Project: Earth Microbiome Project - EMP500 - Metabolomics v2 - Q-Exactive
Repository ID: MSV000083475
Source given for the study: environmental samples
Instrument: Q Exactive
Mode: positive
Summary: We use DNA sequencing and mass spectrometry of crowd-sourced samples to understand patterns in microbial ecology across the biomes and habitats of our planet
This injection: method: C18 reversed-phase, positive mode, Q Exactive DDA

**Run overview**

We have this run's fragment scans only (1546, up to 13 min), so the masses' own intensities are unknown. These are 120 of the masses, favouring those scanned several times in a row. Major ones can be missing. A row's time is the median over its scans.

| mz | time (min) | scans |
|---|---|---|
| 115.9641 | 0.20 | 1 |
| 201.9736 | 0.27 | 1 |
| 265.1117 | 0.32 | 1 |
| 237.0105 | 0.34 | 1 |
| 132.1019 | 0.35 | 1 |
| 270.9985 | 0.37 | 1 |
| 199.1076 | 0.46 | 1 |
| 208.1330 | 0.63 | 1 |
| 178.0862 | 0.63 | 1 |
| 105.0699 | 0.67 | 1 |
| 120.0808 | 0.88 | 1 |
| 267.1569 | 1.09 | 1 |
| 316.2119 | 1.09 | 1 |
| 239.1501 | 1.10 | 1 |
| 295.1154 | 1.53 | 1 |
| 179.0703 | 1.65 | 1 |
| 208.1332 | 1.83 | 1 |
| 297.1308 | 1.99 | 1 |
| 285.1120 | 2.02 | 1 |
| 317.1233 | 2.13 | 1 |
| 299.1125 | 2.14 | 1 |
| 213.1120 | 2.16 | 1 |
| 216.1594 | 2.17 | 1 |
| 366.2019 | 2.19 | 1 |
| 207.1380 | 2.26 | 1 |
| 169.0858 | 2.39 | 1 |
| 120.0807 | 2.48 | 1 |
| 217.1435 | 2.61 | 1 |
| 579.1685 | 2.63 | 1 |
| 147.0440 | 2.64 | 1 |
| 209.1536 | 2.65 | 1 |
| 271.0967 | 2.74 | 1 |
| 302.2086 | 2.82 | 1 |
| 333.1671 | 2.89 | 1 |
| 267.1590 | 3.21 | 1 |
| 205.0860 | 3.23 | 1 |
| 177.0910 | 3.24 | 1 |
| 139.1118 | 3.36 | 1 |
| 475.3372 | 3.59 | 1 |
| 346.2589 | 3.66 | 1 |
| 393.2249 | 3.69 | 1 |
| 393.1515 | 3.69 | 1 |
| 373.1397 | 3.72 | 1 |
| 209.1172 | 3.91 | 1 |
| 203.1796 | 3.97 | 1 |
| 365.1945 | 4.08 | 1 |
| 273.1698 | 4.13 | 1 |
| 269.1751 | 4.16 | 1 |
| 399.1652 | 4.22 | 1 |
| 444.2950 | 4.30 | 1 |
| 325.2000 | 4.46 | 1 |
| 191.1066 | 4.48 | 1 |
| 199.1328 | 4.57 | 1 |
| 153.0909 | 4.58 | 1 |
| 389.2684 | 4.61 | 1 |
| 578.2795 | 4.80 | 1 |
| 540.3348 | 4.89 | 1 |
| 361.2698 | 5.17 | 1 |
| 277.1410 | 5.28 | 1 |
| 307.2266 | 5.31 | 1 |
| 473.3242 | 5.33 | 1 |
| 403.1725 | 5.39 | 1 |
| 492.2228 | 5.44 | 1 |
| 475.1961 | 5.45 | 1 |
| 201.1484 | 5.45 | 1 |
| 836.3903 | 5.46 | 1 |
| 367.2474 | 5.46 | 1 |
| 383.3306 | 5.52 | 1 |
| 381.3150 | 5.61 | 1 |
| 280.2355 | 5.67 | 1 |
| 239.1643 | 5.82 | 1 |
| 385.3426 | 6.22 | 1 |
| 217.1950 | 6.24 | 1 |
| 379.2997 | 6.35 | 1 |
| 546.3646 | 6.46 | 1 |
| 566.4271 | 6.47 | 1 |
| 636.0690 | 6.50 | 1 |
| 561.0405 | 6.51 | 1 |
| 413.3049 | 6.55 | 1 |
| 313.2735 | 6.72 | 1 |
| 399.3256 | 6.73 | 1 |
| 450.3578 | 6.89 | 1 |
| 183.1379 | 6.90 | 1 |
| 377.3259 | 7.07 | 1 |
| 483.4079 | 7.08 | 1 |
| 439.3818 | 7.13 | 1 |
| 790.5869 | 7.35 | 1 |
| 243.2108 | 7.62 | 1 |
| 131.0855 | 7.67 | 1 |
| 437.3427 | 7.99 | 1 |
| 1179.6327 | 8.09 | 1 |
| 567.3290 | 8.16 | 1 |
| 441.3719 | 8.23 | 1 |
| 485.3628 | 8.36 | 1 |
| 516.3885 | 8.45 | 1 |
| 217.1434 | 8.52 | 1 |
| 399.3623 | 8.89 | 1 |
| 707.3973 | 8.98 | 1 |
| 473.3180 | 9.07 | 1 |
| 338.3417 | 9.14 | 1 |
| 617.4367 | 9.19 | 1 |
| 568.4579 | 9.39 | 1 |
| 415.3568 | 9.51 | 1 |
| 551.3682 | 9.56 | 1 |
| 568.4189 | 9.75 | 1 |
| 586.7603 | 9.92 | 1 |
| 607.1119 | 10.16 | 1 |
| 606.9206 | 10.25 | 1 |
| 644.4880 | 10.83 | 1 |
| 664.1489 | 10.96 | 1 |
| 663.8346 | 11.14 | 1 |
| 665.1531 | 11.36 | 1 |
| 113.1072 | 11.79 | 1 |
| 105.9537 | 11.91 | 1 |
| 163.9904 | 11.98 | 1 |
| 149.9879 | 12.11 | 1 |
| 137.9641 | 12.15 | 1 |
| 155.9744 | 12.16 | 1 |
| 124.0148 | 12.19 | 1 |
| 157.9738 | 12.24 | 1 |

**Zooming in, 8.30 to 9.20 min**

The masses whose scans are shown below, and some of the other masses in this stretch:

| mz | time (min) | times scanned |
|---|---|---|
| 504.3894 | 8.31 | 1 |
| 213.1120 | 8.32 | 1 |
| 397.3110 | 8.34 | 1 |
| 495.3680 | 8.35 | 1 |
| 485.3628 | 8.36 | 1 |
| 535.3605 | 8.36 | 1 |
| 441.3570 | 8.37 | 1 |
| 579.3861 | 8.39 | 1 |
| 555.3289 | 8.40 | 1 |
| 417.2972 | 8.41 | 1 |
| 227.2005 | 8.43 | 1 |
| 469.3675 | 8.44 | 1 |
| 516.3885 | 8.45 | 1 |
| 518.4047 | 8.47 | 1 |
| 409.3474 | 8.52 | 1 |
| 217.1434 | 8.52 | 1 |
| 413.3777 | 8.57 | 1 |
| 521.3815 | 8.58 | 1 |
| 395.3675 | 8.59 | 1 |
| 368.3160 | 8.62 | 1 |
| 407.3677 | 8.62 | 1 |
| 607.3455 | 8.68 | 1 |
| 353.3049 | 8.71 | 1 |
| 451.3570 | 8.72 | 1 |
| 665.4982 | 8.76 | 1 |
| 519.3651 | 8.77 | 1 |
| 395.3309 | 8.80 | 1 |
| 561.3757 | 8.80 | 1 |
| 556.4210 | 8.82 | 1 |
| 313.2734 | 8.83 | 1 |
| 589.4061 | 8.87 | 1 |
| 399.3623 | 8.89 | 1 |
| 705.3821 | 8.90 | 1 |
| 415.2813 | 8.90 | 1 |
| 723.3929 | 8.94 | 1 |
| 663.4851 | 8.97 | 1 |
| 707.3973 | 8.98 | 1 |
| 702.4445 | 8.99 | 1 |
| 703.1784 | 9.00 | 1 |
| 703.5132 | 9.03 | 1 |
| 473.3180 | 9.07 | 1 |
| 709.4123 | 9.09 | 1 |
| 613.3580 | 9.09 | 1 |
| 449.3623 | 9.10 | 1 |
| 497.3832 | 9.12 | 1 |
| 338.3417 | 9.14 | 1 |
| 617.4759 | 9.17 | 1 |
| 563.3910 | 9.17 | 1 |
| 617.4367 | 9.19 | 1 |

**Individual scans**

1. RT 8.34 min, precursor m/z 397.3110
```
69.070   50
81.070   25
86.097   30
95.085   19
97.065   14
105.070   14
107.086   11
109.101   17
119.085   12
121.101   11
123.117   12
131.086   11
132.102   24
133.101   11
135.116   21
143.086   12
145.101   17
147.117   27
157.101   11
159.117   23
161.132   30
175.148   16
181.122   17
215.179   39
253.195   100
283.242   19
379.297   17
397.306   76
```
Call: Small ions: 161.132 C12H17+, 159.117 C12H15+, 157.101 C12H13+, 147.117 C11H15+, 145.101 C11H13+, 143.086 C11H11+, 135.116 C10H15+, 133.101 C10H13+, 132.102 C6H14NO2+, 131.086 C10H11+, 123.117 C9H15+, 119.085 C9H11+, 109.101 C8H13+, 107.086 C8H11+, 105.070 C8H9+, 97.065 C6H9O+, 95.085 C7H11+, 86.097 C5H12N+, 81.070 C6H9+, 69.070 C5H9+.

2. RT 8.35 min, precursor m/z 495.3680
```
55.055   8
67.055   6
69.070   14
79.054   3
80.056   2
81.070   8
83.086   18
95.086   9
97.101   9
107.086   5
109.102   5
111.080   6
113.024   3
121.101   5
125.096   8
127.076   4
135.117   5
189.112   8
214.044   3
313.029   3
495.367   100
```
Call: Ion formula probably C29H51O6+. Confidence 0.59.
Assigned peaks: 495.367: C29H51O6+ precursor; 189.112: C9H17O4+; 135.117: C10H15+; 127.076: C7H11O2+; 125.096: C8H13O+; 113.024: C5H5O3+; 111.080: C7H11O+; 109.102: C8H13+; 107.086: C8H11+; 97.101: C7H13+; 95.086: C7H11+; 83.086: C6H11+; 81.070: C6H9+; 79.054: C6H7+; 69.070: C5H9+; 67.055: C5H7+; 55.055: C4H7+

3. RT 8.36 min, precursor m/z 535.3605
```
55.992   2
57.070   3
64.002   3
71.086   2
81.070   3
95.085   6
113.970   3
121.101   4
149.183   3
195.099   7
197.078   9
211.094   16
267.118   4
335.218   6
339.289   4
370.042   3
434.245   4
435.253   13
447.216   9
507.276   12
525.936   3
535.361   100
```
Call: Ion formula probably C29H52NaO7+. This scan alone may not settle the call.

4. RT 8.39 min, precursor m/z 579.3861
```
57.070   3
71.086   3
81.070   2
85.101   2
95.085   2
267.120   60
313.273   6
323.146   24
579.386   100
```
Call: Ion formula probably C31H56NaO8+.
Assigned peaks: 579.386: C31H56NaO8+ precursor; 323.146: C15H24NaO6+; 313.273: C19H37O3+; 267.120: C12H20NaO5+; 71.086: C5H11+; 57.070: C4H9+

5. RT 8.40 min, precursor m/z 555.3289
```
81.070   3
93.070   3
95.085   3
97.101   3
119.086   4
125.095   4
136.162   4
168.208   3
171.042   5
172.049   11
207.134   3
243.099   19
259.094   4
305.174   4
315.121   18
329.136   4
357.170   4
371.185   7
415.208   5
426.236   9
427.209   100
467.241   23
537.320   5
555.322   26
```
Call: Candidate ion formulas, none certain: C31H48NaO7+ 0.50.

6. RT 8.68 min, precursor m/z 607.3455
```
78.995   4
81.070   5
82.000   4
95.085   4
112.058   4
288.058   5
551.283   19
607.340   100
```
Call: Mass differences fit C4H8 to 551.283. Small ions: 95.085 C7H11+, 81.070 C6H9+.

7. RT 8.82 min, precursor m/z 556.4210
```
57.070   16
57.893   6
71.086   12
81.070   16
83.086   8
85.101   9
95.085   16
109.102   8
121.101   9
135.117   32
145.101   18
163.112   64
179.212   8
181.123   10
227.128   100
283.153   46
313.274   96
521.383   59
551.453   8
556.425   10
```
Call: Likely formula C31H54O7 ([M+NH4]+, ion C31H58NO7+). Confidence 0.98. Likely class: Glycerolipids.
Assigned peaks: 556.425: C31H58NO7+ precursor; 521.383: C31H53O6+; 313.274: C19H37O3+; 283.153: C15H23O5+; 227.128: C12H19O4+; 181.123: C11H17O2+; 163.112: C11H15O+; 145.101: C11H13+; 135.117: C10H15+; 109.102: C8H13+; 95.085: C7H11+; 85.101: C6H13+; 83.086: C6H11+; 81.070: C6H9+; 71.086: C5H11+; 57.070: C4H9+

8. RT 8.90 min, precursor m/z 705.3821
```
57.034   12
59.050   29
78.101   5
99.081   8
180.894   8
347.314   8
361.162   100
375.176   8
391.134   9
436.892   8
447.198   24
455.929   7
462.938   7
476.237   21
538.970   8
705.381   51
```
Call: Ion formula probably C36H58NaO12+. Confidence 0.65.
Assigned peaks: 705.381: C36H58NaO12+ precursor; 476.237: C24H37NaO8+•; 447.198: C22H32NaO8+; 361.162: C18H26NaO6+; 99.081: C6H11O+; 59.050: C3H7O+; 57.034: C3H5O+

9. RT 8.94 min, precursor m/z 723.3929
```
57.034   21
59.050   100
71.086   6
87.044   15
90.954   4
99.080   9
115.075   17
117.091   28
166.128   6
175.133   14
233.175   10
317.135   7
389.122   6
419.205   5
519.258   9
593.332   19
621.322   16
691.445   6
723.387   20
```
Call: Small ions: 117.091 C6H13O2+, 115.075 C6H11O2+, 99.080 C6H11O+, 87.044 C4H7O2+, 71.086 C5H11+, 59.050 C3H7O+, 57.034 C3H5O+. Candidate ion formulas, none certain: C36H60NaO13+ 0.43.

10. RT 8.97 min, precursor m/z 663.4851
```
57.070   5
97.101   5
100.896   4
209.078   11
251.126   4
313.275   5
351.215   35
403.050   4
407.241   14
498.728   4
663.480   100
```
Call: Small ions: 97.101 C7H13+, 57.070 C4H9+.

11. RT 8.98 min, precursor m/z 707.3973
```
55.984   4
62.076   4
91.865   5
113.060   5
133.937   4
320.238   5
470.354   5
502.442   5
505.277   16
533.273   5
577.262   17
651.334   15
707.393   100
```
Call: Mass differences fit C4H8 to 651.334. Small ions: 113.060 C6H9O2+.

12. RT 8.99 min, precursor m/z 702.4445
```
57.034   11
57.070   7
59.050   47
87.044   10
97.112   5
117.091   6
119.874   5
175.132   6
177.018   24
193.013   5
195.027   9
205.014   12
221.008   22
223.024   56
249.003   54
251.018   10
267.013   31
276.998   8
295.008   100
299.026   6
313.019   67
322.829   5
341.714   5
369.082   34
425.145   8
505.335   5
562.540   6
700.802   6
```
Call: Ion formula probably C36H64NO12+. This ion alone may not settle the call. Confidence 0.72.
Assigned peaks: 369.082: C16H17O10+; 313.019: C12H9O10+; 295.008: C12H7O9+; 267.013: C11H7O8+; 251.018: C11H7O7+; 223.024: C10H7O6+; 193.013: C9H5O5+; 177.018: C9H5O4+; 175.132: C9H19O3+; 117.091: C6H13O2+; 87.044: C4H7O2+; 59.050: C3H7O+; 57.070: C4H9+; 57.034: C3H5O+

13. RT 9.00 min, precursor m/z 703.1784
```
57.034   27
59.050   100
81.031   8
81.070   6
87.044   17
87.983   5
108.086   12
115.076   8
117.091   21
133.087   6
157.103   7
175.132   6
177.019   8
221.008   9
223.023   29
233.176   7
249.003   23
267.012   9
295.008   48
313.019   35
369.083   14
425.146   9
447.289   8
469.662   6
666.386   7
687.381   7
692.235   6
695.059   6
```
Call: Candidate ion formulas, none certain: C32H37BrFN4O8+ 0.72; C23H35N4O21+ 0.19. The first would be C32H36BrFN4O8 as [M+H]+. Under C32H37BrFN4O8+: assigned product ions: 267.012 C11H12BrN2O+, 233.176 C13H21N4+, 175.132 C9H19O3+, 157.103 C9H14FO+, 117.091 C6H13O2+, 115.076 C6H11O2+, 87.044 C4H7O2+, 81.070 C6H9+, 59.050 C3H7O+, 57.034 C3H5O+.

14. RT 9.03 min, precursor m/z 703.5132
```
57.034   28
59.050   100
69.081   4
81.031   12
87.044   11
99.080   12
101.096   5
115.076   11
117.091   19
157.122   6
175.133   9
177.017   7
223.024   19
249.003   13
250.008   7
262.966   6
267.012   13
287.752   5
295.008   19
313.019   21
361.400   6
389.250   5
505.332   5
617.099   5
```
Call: Small ions: 157.122 C9H17O2+, 117.091 C6H13O2+, 115.076 C6H11O2+, 99.080 C6H11O+, 87.044 C4H7O2+, 59.050 C3H7O+, 57.034 C3H5O+.

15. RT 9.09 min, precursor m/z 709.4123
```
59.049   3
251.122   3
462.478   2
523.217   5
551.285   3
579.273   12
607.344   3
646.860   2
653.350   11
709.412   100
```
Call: Mass differences fit C4H8 to 653.350. Small ions: 59.049 C3H7O+.

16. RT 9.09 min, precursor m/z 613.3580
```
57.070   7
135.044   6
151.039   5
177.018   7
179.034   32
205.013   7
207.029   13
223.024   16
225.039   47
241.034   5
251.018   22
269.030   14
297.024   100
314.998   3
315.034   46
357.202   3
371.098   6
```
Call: Candidate ion formulas, none certain: C32H53O11+ 0.87. The first would be C32H52O11 as [M+H]+. Under C32H53O11+: fragment formulas: 371.098 C16H19O10+, 315.034 C12H11O10+, 297.024 C12H9O9+, 269.030 C11H9O8+, 251.018 C11H7O7+, 241.034 C10H9O7+, 225.039 C10H9O6+, 223.024 C10H7O6+, 207.029 C10H7O5+, 179.034 C9H7O4+, 177.018 C9H5O4+, 151.039 C8H7O3+, 135.044 C8H7O2+, 57.070 C4H9+.

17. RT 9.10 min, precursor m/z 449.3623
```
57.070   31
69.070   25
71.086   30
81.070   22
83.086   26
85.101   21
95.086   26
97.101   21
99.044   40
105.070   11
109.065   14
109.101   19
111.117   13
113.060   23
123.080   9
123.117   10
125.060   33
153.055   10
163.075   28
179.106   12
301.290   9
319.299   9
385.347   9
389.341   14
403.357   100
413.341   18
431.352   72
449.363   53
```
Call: Ion formula C28H49O4+; adduct and structure open. Confidence 0.94.
Assigned peaks: 449.363: C28H49O4+ precursor; 431.352: C28H47O3+; 413.341: C28H45O2+; 403.357: C27H47O2+; 389.341: C26H45O2+; 385.347: C27H45O+; 319.299: C22H39O+; 179.106: C11H15O2+; 163.075: C10H11O2+; 153.055: C8H9O3+; 125.060: C7H9O2+; 123.117: C9H15+; 123.080: C8H11O+; 113.060: C6H9O2+; 111.117: C8H15+; 109.101: C8H13+; 109.065: C7H9O+; 105.070: C8H9+; 99.044: C5H7O2+; 97.101: C7H13+; 95.086: C7H11+; 85.101: C6H13+; 83.086: C6H11+; 81.070: C6H9+; 71.086: C5H11+; 69.070: C5H9+; 57.070: C4H9+

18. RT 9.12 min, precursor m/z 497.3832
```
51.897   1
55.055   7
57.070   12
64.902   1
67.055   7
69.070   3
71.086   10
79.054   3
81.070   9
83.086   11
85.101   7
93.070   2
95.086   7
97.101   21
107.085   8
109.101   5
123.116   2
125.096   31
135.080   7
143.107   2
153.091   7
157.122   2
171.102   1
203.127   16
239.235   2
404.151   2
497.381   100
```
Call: Ion formula probably C29H53O6+.
Assigned peaks: 497.381: C29H53O6+ precursor; 203.127: C10H19O4+; 171.102: C9H15O3+; 157.122: C9H17O2+; 153.091: C9H13O2+; 143.107: C8H15O2+; 135.080: C9H11O+; 125.096: C8H13O+; 123.116: C9H15+; 109.101: C8H13+; 107.085: C8H11+; 97.101: C7H13+; 95.086: C7H11+; 93.070: C7H9+; 85.101: C6H13+; 83.086: C6H11+; 81.070: C6H9+; 79.054: C6H7+; 71.086: C5H11+; 69.070: C5H9+; 67.055: C5H7+; 57.070: C4H9+; 55.055: C4H7+

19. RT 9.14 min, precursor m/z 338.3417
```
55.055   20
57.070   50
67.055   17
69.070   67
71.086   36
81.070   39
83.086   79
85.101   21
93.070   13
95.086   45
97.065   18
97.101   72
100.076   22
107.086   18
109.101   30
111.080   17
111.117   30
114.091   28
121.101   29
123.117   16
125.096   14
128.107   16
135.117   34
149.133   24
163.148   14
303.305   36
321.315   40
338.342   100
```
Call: Likely formula C22H43NO ([M+H]+, ion C22H44NO+). Confidence 0.95. Likely class: Fatty Acyls.
Assigned peaks: 338.342: C22H44NO+ precursor; 321.315: C22H41O+; 303.305: C22H39+; 163.148: C12H19+; 149.133: C11H17+; 135.117: C10H15+; 128.107: C7H14NO+; 125.096: C8H13O+; 123.117: C9H15+; 114.091: C6H12NO+; 111.117: C8H15+; 111.080: C7H11O+; 109.101: C8H13+; 107.086: C8H11+; 100.076: C5H10NO+; 97.101: C7H13+; 97.065: C6H9O+; 95.086: C7H11+; 93.070: C7H9+; 85.101: C6H13+; 83.086: C6H11+; 81.070: C6H9+; 71.086: C5H11+; 69.070: C5H9+; 67.055: C5H7+; 57.070: C4H9+; 55.055: C4H7+

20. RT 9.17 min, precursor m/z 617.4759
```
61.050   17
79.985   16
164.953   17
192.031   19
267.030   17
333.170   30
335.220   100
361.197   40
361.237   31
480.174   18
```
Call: Ion formula probably C36H66NaO6+. This scan alone may not settle the call.

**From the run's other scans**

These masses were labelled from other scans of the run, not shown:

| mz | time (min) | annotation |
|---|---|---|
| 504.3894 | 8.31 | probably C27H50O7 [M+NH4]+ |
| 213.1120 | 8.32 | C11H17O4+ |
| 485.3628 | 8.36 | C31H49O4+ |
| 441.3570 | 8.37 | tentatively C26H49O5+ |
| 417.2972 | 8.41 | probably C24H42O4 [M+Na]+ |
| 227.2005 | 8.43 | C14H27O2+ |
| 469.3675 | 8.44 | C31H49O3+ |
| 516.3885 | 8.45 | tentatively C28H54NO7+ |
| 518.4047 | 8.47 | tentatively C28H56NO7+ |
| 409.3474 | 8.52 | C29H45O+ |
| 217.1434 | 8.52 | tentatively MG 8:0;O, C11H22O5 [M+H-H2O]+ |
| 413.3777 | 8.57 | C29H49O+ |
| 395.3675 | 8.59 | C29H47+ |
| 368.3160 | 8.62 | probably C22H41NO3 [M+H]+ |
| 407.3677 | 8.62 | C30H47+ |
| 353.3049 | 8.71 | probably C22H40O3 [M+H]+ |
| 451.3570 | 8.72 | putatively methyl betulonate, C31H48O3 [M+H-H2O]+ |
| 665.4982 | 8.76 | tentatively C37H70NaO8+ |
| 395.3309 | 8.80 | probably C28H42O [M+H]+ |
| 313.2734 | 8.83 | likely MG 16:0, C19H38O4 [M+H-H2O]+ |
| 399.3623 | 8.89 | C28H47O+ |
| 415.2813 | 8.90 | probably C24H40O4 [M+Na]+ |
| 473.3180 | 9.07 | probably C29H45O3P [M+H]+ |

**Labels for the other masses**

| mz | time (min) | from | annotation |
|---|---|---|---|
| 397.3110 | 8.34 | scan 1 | not assigned |
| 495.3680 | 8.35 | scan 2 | tentatively C29H51O6+ |
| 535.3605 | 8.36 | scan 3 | tentatively C29H52NaO7+ |
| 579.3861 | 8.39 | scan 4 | tentatively C31H56NaO8+ |
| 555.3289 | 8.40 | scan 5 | not assigned |
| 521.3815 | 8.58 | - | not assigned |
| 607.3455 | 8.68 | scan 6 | not assigned |
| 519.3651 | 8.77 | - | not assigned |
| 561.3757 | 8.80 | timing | probably [M+Na]+ of the molecule that gives 556.4210 (C31H54O7) |
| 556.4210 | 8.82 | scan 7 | probably C31H54O7 [M+NH4]+ |
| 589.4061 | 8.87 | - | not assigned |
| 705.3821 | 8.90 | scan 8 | tentatively C36H58NaO12+ |
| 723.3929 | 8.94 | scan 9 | not assigned |
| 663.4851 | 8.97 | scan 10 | not assigned |
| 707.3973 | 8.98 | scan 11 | not assigned |
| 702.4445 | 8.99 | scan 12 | tentatively C36H64NO12+ |
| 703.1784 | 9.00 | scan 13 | not assigned |
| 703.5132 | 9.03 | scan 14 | not assigned |
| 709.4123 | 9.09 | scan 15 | not assigned |
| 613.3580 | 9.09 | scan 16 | not assigned |
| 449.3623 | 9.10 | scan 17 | C28H49O4+ |
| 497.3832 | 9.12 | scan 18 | tentatively C29H53O6+ |
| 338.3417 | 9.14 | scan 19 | probably C22H43NO [M+H]+ |
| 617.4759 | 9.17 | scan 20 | tentatively C36H66NaO6+ |
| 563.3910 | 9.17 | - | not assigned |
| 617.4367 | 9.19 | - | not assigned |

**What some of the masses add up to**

- At 8.82 min, 2 masses probably come from one molecule, C31H54O7: 556.4210 [M+NH4]+ and 561.3757 [M+Na]+.